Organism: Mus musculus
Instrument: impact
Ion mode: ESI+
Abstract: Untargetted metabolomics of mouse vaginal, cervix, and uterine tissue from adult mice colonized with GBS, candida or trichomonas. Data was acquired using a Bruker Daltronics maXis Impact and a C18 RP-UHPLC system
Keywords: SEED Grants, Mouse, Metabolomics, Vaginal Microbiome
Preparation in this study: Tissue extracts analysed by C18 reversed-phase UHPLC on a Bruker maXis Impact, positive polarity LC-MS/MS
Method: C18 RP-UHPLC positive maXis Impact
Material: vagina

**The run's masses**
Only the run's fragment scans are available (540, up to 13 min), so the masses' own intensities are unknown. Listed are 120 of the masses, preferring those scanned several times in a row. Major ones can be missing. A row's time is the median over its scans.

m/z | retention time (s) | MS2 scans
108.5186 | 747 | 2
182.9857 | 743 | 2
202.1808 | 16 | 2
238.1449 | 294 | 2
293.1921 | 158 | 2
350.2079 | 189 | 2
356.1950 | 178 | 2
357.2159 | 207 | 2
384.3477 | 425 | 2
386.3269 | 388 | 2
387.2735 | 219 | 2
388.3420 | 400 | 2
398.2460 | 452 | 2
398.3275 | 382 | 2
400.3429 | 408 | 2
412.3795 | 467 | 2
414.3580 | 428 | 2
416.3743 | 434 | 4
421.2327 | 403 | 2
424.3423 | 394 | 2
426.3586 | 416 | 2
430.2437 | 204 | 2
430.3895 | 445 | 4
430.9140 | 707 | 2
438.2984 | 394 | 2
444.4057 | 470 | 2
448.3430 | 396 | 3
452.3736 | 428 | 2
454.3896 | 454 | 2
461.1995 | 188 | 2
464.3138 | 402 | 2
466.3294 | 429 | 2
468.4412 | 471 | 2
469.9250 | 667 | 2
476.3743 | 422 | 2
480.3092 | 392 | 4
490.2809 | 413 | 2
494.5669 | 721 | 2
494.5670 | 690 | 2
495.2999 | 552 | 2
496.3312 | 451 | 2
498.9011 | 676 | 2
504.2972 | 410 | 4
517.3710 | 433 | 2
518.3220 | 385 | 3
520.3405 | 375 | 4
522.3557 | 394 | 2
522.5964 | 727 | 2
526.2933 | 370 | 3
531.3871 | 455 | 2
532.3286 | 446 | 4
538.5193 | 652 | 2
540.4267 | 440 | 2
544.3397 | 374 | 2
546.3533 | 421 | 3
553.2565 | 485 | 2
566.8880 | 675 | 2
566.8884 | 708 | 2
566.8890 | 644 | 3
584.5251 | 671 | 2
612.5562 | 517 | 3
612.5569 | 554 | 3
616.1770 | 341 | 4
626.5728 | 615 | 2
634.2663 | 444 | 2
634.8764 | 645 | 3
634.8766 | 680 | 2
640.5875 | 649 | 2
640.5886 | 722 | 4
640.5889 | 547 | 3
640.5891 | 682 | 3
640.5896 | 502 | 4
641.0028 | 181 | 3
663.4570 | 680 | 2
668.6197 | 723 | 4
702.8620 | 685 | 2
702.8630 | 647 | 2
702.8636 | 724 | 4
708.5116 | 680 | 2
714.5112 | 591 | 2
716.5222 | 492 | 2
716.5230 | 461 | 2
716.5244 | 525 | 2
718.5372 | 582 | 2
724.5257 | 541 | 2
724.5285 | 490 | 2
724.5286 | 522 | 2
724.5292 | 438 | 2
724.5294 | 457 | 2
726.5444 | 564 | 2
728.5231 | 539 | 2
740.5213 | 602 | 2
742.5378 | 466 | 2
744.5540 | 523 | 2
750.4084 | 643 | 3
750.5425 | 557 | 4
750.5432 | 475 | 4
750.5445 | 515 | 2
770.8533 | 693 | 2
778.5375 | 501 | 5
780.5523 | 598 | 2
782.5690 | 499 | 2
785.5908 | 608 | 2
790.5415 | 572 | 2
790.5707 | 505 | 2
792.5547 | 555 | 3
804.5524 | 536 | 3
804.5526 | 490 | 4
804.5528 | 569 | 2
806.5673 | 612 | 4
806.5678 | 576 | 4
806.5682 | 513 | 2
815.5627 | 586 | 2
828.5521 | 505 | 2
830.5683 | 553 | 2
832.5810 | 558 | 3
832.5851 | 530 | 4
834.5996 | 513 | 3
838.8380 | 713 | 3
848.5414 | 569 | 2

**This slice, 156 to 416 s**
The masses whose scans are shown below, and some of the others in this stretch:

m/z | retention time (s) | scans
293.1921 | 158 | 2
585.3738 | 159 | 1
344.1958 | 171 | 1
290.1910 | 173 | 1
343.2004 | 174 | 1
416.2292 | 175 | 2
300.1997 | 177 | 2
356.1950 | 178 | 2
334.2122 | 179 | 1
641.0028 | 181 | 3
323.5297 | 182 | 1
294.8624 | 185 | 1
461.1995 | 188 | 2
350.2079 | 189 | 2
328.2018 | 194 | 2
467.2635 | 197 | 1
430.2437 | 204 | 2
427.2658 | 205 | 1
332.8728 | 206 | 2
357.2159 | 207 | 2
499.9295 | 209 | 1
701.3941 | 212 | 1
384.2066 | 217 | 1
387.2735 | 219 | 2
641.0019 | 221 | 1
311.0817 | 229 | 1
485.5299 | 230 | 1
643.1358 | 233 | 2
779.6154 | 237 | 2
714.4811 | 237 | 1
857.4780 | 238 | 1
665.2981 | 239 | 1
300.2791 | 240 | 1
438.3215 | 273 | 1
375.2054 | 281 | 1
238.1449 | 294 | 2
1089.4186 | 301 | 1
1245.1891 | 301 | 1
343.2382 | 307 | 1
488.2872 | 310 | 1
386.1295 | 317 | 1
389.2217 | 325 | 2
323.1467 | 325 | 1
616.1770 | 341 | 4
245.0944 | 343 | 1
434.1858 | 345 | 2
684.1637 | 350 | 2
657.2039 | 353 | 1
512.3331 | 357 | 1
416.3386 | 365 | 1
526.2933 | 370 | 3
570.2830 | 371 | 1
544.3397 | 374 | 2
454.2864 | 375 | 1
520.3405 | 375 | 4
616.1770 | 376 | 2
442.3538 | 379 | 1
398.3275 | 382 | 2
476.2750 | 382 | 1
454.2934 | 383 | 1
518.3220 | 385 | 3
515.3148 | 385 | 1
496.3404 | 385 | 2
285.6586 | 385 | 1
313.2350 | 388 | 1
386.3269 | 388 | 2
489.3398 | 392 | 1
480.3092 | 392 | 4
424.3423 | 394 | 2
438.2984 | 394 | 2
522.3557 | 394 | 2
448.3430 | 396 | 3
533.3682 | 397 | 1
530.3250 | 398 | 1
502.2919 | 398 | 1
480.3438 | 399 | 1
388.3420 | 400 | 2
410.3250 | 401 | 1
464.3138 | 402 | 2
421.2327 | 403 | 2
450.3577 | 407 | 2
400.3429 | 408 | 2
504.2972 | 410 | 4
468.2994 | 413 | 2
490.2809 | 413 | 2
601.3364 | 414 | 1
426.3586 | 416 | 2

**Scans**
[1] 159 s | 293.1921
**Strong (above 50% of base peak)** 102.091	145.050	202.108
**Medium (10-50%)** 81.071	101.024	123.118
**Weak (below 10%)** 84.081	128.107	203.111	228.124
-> By mass alone: 123.118 C9H15+, 84.081 C5H10N+, 81.071 C6H9+.

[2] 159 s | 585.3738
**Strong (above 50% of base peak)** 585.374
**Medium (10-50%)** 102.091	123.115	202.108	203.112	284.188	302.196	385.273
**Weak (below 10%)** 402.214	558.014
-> Likely formula C30H52N2O9 ([M+H]+, ion C30H53N2O9+).
Peak formulas, by exact mass: m/z 585.374 C30H53N2O9+ (precursor); m/z 402.214 C19H32NO8+; m/z 385.273 C20H37N2O5+; m/z 302.196 C15H28NO5+; m/z 284.188 C15H26NO4+; m/z 202.108 C9H16NO4+; m/z 102.091 C5H12NO+

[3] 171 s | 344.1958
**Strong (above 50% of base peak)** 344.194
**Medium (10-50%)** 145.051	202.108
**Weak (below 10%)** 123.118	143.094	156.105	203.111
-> Ion formula probably C17H27N3NaO3+. Another ion of the same compound would help confirm this.
Peak formulas, by exact mass: m/z 344.194 C17H27N3NaO3+ (precursor); m/z 202.108 C10H15N2NaO+•; m/z 145.051 C7H8NNaO+•; m/z 123.118 C9H15+

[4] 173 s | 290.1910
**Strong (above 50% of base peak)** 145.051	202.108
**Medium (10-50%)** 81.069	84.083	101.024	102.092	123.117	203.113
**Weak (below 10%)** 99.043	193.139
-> By mass alone: 123.117 C9H15+.

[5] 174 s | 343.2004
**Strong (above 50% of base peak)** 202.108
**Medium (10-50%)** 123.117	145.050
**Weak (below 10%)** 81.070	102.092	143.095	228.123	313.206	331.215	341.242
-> By mass alone: 123.117 C9H15+, 81.070 C6H9+.

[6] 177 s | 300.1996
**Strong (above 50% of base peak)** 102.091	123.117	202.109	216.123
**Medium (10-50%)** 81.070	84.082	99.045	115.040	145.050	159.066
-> Probably not a sample metabolite as such: magnesium adduct ion, MgC12H31NO4Na+.

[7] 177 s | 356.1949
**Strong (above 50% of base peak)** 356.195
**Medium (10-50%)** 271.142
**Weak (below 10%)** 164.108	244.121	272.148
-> Likely formula C18H27N3O3 ([M+Na]+, ion C18H27N3NaO3+). Another ion of the same compound would help confirm this.
Peak formulas, by exact mass: m/z 356.195 C18H27N3NaO3+ (precursor); m/z 271.142 C14H20N2NaO2+ (loss of C4H7NO); m/z 164.108 C10H14NO+

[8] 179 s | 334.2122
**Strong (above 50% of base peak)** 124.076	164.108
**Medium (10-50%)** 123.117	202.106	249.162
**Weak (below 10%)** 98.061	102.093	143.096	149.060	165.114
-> Appears at about the same time as scan 7, and together they fit one molecule, C18H27N3O3, as [M+Na]+ there and [M+H]+ here. So this ion is probably C18H28N3O3+.
Structure candidates for C18H27N3O3 [M+H]+, most likely first: 0.07 O=C1CCCN1C=CCC(CCN1CCCC1=O)N1CCCC1=O (in silico); 0.03 O=C1CCCN1C1CC(N2CCCC2=O)CC(N2CCCC2=O)C1 (in silico); 0.90 other
Peak formulas, by exact mass: m/z 249.162 C14H21N2O2+ (loss of C4H7NO); m/z 164.108 C10H14NO+; m/z 149.060 C9H9O2+; m/z 124.076 C7H10NO+; m/z 123.117 C9H15+; m/z 98.061 C5H8NO+

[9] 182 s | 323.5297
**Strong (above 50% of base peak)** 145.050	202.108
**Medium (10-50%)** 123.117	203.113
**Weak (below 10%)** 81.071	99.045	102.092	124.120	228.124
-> By mass alone: 123.117 C9H15+, 102.092 C5H12NO+, 99.045 C5H7O2+.

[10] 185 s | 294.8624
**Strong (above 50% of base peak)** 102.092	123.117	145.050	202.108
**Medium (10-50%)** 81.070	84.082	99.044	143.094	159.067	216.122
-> By mass alone: 84.082 C5H10N+, 81.070 C6H9+.

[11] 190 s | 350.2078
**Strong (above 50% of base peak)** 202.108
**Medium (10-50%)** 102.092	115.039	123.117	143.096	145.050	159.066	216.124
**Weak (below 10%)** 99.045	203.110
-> Likely formula C18H27N3O4 ([M+H]+, ion C18H28N3O4+). This scan alone may not settle the call.
Structure candidates for C18H27N3O4 [M+H]+, most likely first: 0.06 Leu-Ala-Phe, CC(C)CC(N)C(=O)NC(C)C(=O)NC(Cc1ccccc1)C(=O)O; 0.06 Phe-Ala-Ile, CCC(C)C(NC(=O)C(C)NC(=O)C(N)Cc1ccccc1)C(=O)O; 0.04 Phe-Ile-Ala, CCC(C)C(NC(=O)C(N)Cc1ccccc1)C(=O)NC(C)C(=O)O; 0.04 Ala-Phe-Leu, CC(C)CC(NC(=O)C(Cc1ccccc1)NC(=O)C(C)N)C(=O)O; 0.04 Phe-Leu-Ala, CC(C)CC(NC(=O)C(N)Cc1ccccc1)C(=O)NC(C)C(=O)O; 0.76 other
Peak formulas, by exact mass: m/z 216.124 C10H18NO4+; m/z 202.108 C9H16NO4+; m/z 159.066 C7H11O4+; m/z 145.050 C6H9O4+; m/z 123.117 C9H15+; m/z 115.039 C5H7O3+; m/z 102.092 C5H12NO+; m/z 99.045 C5H7O2+

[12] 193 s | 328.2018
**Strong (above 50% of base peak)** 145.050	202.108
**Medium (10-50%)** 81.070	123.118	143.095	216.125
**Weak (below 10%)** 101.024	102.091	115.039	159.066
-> By mass alone: 123.118 C9H15+, 115.039 C5H7O3+, 101.024 C4H5O3+, 81.070 C6H9+.

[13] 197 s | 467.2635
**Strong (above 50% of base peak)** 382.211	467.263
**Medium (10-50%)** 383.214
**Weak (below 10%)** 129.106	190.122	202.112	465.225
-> Ion formula probably C24H36N4NaO4+.
Structure candidates for C24H36N4O4 [M+Na]+, most likely first: 0.07 CCCNC(=O)N(C)CC1Oc2ncc(C3=CCCC3)cc2C(=O)N(C(C)CO)CC1C; 0.04 CC(C)NC(=O)N1CCC(CC(=O)O)C(CCN2CC3CC(C2)c2cccc(=O)n2C3)C1; 0.89 other
Peak formulas, by exact mass: m/z 467.263 C24H36N4NaO4+ (precursor); m/z 382.211 C20H29N3NaO3+ (loss of C4H7NO); m/z 202.112 C12H14N2O+•

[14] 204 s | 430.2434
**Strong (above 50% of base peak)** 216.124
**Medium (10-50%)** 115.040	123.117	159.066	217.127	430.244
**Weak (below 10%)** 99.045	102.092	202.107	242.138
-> [M+H]+ of C21H35NO8, probably COC(=O)CCC(=O)OCCN1C(C)(C)CC(OC(=O)CCC(=O)OC)CC1(C)C. Class: Carboxylic acids and derivatives.
Structure candidates for C21H35NO8 [M+H]+, most likely first: 0.78 COC(=O)CCC(=O)OCCN1C(C)(C)CC(OC(=O)CCC(=O)OC)CC1(C)C; 0.22 other
Peak formulas, by exact mass: m/z 430.244 C21H36NO8+ (precursor); m/z 242.138 C12H20NO4+; m/z 216.124 C10H18NO4+; m/z 159.066 C7H11O4+; m/z 123.117 C9H15+; m/z 115.040 C5H7O3+; m/z 102.092 C5H12NO+; m/z 99.045 C5H7O2+

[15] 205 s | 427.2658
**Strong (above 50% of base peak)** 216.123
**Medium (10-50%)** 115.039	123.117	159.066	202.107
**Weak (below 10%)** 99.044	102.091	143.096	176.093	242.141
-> By mass alone: 123.117 C9H15+, 115.039 C5H7O3+.

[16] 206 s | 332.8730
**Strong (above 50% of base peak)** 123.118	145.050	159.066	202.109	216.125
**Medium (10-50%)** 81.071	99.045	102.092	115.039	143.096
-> By mass alone: 123.118 C9H15+, 115.039 C5H7O3+, 102.092 C5H12NO+, 99.045 C5H7O2+, 81.071 C6H9+.

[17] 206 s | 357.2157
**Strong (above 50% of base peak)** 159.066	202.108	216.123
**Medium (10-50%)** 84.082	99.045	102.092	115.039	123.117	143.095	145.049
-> Probably not a sample metabolite as such: magnesium adduct ion, MgC17H34N2O2Cl+.

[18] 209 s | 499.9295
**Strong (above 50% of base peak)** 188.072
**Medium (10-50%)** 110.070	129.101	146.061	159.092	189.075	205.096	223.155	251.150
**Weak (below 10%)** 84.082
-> By mass alone: 159.092 C10H11N2+.

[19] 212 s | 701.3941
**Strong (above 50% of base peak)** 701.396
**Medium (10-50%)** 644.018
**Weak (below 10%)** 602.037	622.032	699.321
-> Ion formula probably C30H62NaO16+. Another ion of the same compound would help confirm this.

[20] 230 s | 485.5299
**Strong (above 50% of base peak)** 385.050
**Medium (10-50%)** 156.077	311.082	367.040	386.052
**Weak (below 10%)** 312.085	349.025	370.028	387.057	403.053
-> Reads as inorganic or metal-containing ion. This scan alone may not settle the call.

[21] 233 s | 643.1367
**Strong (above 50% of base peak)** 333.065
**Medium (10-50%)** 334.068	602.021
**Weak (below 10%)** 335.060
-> Ion formula probably C24H28N8NaO8S2+.

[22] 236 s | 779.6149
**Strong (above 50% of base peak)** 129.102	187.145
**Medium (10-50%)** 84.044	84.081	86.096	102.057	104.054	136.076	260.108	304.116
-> By mass alone: 136.076 C8H10NO+, 86.096 C5H12N+, 84.081 C5H10N+, 84.044 C4H6NO+.

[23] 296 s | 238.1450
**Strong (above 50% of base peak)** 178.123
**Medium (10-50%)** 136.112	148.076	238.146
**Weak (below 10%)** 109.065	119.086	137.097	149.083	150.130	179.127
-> Likely formula C13H19NO3 ([M+H]+, ion C13H20NO3+).
Peak formulas, by exact mass: m/z 238.146 C13H20NO3+ (precursor); m/z 178.123 C11H16NO+ (loss of C2H4O2); m/z 148.076 C9H10NO+ (loss of C4H10O2); m/z 137.097 C9H13O+; m/z 136.112 C9H14N+; m/z 119.086 C9H11+; m/z 109.065 C7H9O+

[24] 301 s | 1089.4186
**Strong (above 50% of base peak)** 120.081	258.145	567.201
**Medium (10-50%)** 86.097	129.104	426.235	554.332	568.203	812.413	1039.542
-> By mass alone: 120.081 C8H10N+, 86.097 C5H12N+.

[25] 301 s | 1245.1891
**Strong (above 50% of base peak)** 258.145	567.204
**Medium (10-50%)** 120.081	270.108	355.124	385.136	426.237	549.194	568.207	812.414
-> By mass alone: 120.081 C8H10N+.

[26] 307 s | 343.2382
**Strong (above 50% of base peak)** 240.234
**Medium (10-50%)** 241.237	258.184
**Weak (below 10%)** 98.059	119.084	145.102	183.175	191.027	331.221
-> By mass alone: 145.102 C11H13+. Ranked ion formulas (unconfirmed): C21H31N2O2+ 0.43.

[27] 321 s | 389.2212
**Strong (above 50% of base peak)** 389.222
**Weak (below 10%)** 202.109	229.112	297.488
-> Ion formula probably C23H30N2NaO2+. This scan alone may not settle the call.
Peak formulas, by exact mass: m/z 389.222 C23H30N2NaO2+ (precursor); m/z 229.112 C14H15NO2+•; m/z 202.109 C10H15N2NaO+•

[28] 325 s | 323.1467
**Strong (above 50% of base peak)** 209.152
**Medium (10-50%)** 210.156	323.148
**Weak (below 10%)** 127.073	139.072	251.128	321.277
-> The ion is C15H24NaO6+. This scan alone may not settle the call.
Peak formulas, by exact mass: m/z 323.148 C15H24NaO6+ (precursor); m/z 251.128 C14H19O4+; m/z 209.152 C11H22NaO2+; m/z 127.073 C5H12NaO2+

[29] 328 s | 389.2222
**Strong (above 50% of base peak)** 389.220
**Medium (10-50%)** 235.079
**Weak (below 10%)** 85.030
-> Ion formula probably C23H30N2NaO2+. This scan alone may not settle the call.

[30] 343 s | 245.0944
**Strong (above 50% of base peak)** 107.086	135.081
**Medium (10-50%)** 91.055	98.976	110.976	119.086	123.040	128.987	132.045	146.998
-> By mass alone: 119.086 C9H11+, 107.086 C8H11+, 91.055 C7H7+.

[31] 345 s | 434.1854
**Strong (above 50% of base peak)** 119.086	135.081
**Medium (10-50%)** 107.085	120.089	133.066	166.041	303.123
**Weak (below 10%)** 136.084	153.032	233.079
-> By mass alone: 119.086 C9H11+, 107.085 C8H11+.

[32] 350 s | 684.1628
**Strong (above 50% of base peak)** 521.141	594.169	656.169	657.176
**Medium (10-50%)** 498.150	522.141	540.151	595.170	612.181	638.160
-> Neutral losses: CO to 656.169, CH2O2 to 638.160.

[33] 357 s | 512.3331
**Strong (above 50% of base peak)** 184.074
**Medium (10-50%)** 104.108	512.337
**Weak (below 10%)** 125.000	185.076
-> Tentatively the lipid LPC 16:0;O (C24H50NO8P, [M+H]+). This scan alone may not settle the call.
Peak formulas, by exact mass: m/z 512.337 C24H51NO8P+ (precursor); m/z 184.074 C5H15NO4P+; m/z 125.000 C2H6O4P+; m/z 104.108 C5H14NO+

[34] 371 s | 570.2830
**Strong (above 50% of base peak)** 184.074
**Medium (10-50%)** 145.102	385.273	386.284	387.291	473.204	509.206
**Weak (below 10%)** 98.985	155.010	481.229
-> Tentatively the lipid LPS 22:6 (C28H44NO9P, [M+H]+).
Peak formulas, by exact mass: m/z 387.291 C25H39O3+; m/z 386.284 C21H41NO3P+; m/z 184.074 C5H15NO4P+; m/z 155.010 C3H8O5P+; m/z 145.102 C11H13+; m/z 98.985 H4O4P+

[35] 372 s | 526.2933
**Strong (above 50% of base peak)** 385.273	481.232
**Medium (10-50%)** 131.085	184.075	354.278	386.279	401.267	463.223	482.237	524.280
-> Ion formula probably C27H45NO7P+.

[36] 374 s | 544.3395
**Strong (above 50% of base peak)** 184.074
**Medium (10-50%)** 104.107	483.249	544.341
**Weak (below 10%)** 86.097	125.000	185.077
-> Probably LPC 20:4, C28H50NO7P, as [M+H]+.
Peak formulas, by exact mass: m/z 544.341 C28H51NO7P+ (precursor); m/z 184.074 C5H15NO4P+; m/z 125.000 C2H6O4P+; m/z 104.107 C5H14NO+; m/z 86.097 C5H12N+

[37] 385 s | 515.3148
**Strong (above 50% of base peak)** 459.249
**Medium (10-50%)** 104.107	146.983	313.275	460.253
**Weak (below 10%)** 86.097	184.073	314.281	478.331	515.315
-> By mass alone: 104.107 C5H14NO+, 86.097 C5H12N+.

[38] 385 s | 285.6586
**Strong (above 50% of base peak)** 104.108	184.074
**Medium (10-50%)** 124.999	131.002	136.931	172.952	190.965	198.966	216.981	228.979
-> Reads as inorganic or metal-containing ion. This scan alone may not settle the call.

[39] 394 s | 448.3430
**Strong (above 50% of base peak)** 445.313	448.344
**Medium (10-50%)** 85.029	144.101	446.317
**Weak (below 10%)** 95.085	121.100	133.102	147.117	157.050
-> Ion formula probably C27H46NO4+.

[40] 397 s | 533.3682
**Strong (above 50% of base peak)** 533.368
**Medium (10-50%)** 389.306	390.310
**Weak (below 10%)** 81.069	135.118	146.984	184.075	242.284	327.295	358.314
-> By mass alone: 135.118 C10H15+, 81.069 C6H9+.

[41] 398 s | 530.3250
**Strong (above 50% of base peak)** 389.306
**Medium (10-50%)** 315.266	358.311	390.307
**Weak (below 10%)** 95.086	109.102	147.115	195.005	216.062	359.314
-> Probably LPE 22:4, C27H48NO7P, as [M+H]+.
Peak formulas, by exact mass: m/z 389.306 C25H41O3+; m/z 358.311 C24H40NO+; m/z 109.102 C8H13+; m/z 95.086 C7H11+

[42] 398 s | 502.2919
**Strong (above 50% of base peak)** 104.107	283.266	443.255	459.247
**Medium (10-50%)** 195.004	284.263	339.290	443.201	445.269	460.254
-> Probably LPE 18:1, C23H46NO7P, as [M+Na]+.
Peak formulas, by exact mass: m/z 445.269 C21H43NaO6P+ (loss of C2H3NO); m/z 443.255 C21H41NaO6P+ (loss of C2H5NO); m/z 283.266 C18H35O2+; m/z 195.004 C3H9NaO6P+; m/z 104.107 C5H14NO+

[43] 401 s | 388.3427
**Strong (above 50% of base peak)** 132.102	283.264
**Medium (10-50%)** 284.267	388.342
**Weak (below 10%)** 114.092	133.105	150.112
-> Likely 2-[bis(2-hydroxyethyl)amino]ethyl hexadecanoate, CCCCCCCCCCCCCCCC(=O)OCCN(CCO)CCO or a close isomer (C22H45NO4, [M+H]+).
Peak formulas, by exact mass: m/z 388.342 C22H46NO4+ (precursor); m/z 283.264 C18H35O2+; m/z 150.112 C6H16NO3+; m/z 132.102 C6H14NO2+; m/z 114.092 C6H12NO+

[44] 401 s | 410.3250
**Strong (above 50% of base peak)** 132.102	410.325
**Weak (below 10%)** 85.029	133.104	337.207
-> Comes out with scan 43, and together they fit one molecule, C22H45NO4, as [M+H]+ there and [M+Na]+ here. So this ion is probably C22H45NNaO4+.
Structure candidates for C22H45NO4 [M+Na]+, most likely first: 0.46 2-[bis(2-hydroxyethyl)amino]ethyl hexadecanoate, CCCCCCCCCCCCCCCC(=O)OCCN(CCO)CCO; 0.54 other
Peak formulas, by exact mass: m/z 410.325 C22H45NNaO4+ (precursor); m/z 132.102 C6H14NO2+; m/z 85.029 C4H5O2+

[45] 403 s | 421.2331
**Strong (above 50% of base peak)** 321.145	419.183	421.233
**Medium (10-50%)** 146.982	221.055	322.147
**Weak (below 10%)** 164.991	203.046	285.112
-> Likely formula C18H39O7P ([M+Na]+, ion C18H39NaO7P+).
Structure candidates for C18H39O7P [M+Na]+, most likely first: 0.16 Tri(butoxyethyl)phosphate, CCCCOCCOP(=O)(OCCOCCCC)OCCOCCCC; 0.84 other
Peak formulas, by exact mass: m/z 421.233 C18H39NaO7P+ (precursor); m/z 321.145 C12H27NaO6P+; m/z 285.112 C10H22O7P+; m/z 221.055 C6H15NaO5P+; m/z 203.046 C6H13NaO4P+; m/z 146.982 C2H5NaO4P+

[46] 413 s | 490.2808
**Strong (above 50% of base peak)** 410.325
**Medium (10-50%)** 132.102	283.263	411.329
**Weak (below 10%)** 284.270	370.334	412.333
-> Likely formula C22H45NO7S ([M+Na]+, ion C22H45NNaO7S+).
Structure candidates for C22H45NO7S [M+Na]+, most likely first: 0.20 CCCCCCCCCCCCCCCC(=O)OCCN(CCO)CCOS(=O)(=O)O (in silico); 0.80 other
Peak formulas, by exact mass: m/z 410.325 C22H45NNaO4+ (loss of SO3); m/z 283.263 C18H35O2+; m/z 132.102 C6H14NO2+

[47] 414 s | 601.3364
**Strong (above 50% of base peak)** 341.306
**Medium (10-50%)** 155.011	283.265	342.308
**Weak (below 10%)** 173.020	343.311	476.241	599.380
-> Probably LPI 18:0, C27H53O12P, as [M+H]+.
Peak formulas, by exact mass: m/z 341.306 C21H41O3+; m/z 283.265 C18H35O2+; m/z 155.011 C3H8O5P+

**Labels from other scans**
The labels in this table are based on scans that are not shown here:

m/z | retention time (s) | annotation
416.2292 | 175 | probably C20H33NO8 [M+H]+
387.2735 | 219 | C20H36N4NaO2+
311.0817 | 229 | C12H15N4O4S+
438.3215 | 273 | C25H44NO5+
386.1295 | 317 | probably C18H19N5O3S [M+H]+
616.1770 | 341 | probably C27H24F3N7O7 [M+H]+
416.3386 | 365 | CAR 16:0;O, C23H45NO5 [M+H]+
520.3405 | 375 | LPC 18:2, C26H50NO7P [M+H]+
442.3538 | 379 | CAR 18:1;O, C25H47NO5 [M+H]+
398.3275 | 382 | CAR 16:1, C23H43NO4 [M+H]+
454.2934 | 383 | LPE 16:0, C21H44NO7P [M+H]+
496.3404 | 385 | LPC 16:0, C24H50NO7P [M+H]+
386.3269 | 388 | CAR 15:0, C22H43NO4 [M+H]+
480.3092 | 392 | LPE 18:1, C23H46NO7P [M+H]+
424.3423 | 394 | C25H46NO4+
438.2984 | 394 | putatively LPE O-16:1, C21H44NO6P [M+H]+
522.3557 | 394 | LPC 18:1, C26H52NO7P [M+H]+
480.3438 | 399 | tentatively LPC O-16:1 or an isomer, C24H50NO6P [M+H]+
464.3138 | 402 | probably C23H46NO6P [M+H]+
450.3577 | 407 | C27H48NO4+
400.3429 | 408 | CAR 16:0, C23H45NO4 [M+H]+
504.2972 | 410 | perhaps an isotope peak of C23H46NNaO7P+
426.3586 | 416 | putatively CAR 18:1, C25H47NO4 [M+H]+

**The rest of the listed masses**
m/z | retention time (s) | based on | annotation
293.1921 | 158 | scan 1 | no label
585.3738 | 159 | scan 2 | probably C30H52N2O9 [M+H]+
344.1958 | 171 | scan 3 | tentatively C17H27N3NaO3+
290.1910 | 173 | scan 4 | no label
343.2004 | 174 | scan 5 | no label
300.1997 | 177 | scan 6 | probably a magnesium adduct ion
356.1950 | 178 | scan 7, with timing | probably [M+Na]+ of the molecule that gives 334.2122 (C18H27N3O3)
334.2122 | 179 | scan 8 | probably C18H27N3O3 [M+H]+
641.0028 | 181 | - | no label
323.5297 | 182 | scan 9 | no label
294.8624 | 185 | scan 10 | no label
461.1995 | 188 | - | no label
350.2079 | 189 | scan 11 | probably C18H27N3O4 [M+H]+
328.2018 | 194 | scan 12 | no label
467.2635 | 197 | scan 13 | tentatively C24H36N4NaO4+
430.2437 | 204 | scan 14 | likely COC(=O)CCC(=O)OCCN1C(C)(C)CC(OC(=O)CCC(=O)OC)CC1(C)C, C21H35NO8 [M+H]+, usually a lab contaminant
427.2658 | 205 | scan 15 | no label
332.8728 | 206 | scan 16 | no label
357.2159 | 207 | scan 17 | probably a magnesium adduct ion
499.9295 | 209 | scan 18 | no label
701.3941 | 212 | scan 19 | tentatively C30H62NaO16+
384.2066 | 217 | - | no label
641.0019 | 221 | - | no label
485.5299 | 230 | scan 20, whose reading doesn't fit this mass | no label
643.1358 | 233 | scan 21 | tentatively C24H28N8NaO8S2+
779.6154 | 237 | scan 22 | no label
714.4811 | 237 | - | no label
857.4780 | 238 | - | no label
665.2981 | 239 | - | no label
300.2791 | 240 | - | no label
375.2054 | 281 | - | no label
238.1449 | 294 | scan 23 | probably C13H19NO3 [M+H]+
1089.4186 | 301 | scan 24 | no label
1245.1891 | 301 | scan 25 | no label
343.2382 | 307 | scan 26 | no label
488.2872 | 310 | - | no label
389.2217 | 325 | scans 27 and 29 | tentatively C23H30N2NaO2+
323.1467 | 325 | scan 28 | probably C15H24NaO6+
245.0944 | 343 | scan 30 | no label
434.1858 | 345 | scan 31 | no label
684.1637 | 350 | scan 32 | no label
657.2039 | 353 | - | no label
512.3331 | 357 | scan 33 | tentatively LPC 16:0;O, C24H50NO8P [M+H]+
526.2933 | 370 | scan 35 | tentatively C27H45NO7P+
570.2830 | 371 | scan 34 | tentatively LPS 22:6, C28H44NO9P [M+H]+
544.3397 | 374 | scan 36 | likely LPC 20:4, C28H50NO7P [M+H]+
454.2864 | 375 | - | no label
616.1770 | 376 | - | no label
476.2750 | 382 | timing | probably [M+Na]+ of the molecule that gives 454.2934 (LPE 16:0)
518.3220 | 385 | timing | probably [M+Na]+ of the molecule that gives 496.3404 (LPC 16:0)
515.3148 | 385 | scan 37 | no label
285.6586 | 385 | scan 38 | probably an inorganic or metal-containing ion
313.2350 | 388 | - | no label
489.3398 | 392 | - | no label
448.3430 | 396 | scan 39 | tentatively C27H46NO4+
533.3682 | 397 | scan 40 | no label
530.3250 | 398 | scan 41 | likely LPE 22:4, C27H48NO7P [M+H]+
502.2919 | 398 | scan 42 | likely LPE 18:1, C23H46NO7P [M+Na]+
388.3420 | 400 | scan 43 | likely 2-[bis(2-hydroxyethyl)amino]ethyl hexadecanoate or an isomer, C22H45NO4 [M+H]+, usually a lab contaminant
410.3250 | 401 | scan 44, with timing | probably [M+Na]+ of the molecule that gives 388.3420 (C22H45NO4), usually a lab contaminant
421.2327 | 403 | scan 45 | probably C18H39O7P [M+Na]+
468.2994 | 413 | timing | probably [M+H]+ of the molecule that gives 490.2809 (C22H45NO7S)
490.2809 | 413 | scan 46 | probably C22H45NO7S [M+Na]+
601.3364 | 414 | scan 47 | likely LPI 18:0, C27H53O12P [M+H]+

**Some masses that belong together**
- At 179 s, 2 masses probably come from one molecule, C18H27N3O3: 334.2122 [M+H]+ and 356.1950 [M+Na]+.
- At 383 s, 2 masses probably come from one molecule, LPE 16:0 (C21H44NO7P): 454.2934 [M+H]+ and 476.2750 [M+Na]+.
- At 385 s, 2 masses probably come from one molecule, LPC 16:0 (C24H50NO7P): 496.3404 [M+H]+ and 518.3220 [M+Na]+.
- At 400 s, 2 masses probably come from one molecule, likely 2-[bis(2-hydroxyethyl)amino]ethyl hexadecanoate or an isomer (C22H45NO4), usually a lab contaminant: 388.3420 [M+H]+ and 410.3250 [M+Na]+.
- At 413 s, 2 masses probably come from one molecule, C22H45NO7S: 490.2809 [M+Na]+ and 468.2994 [M+H]+.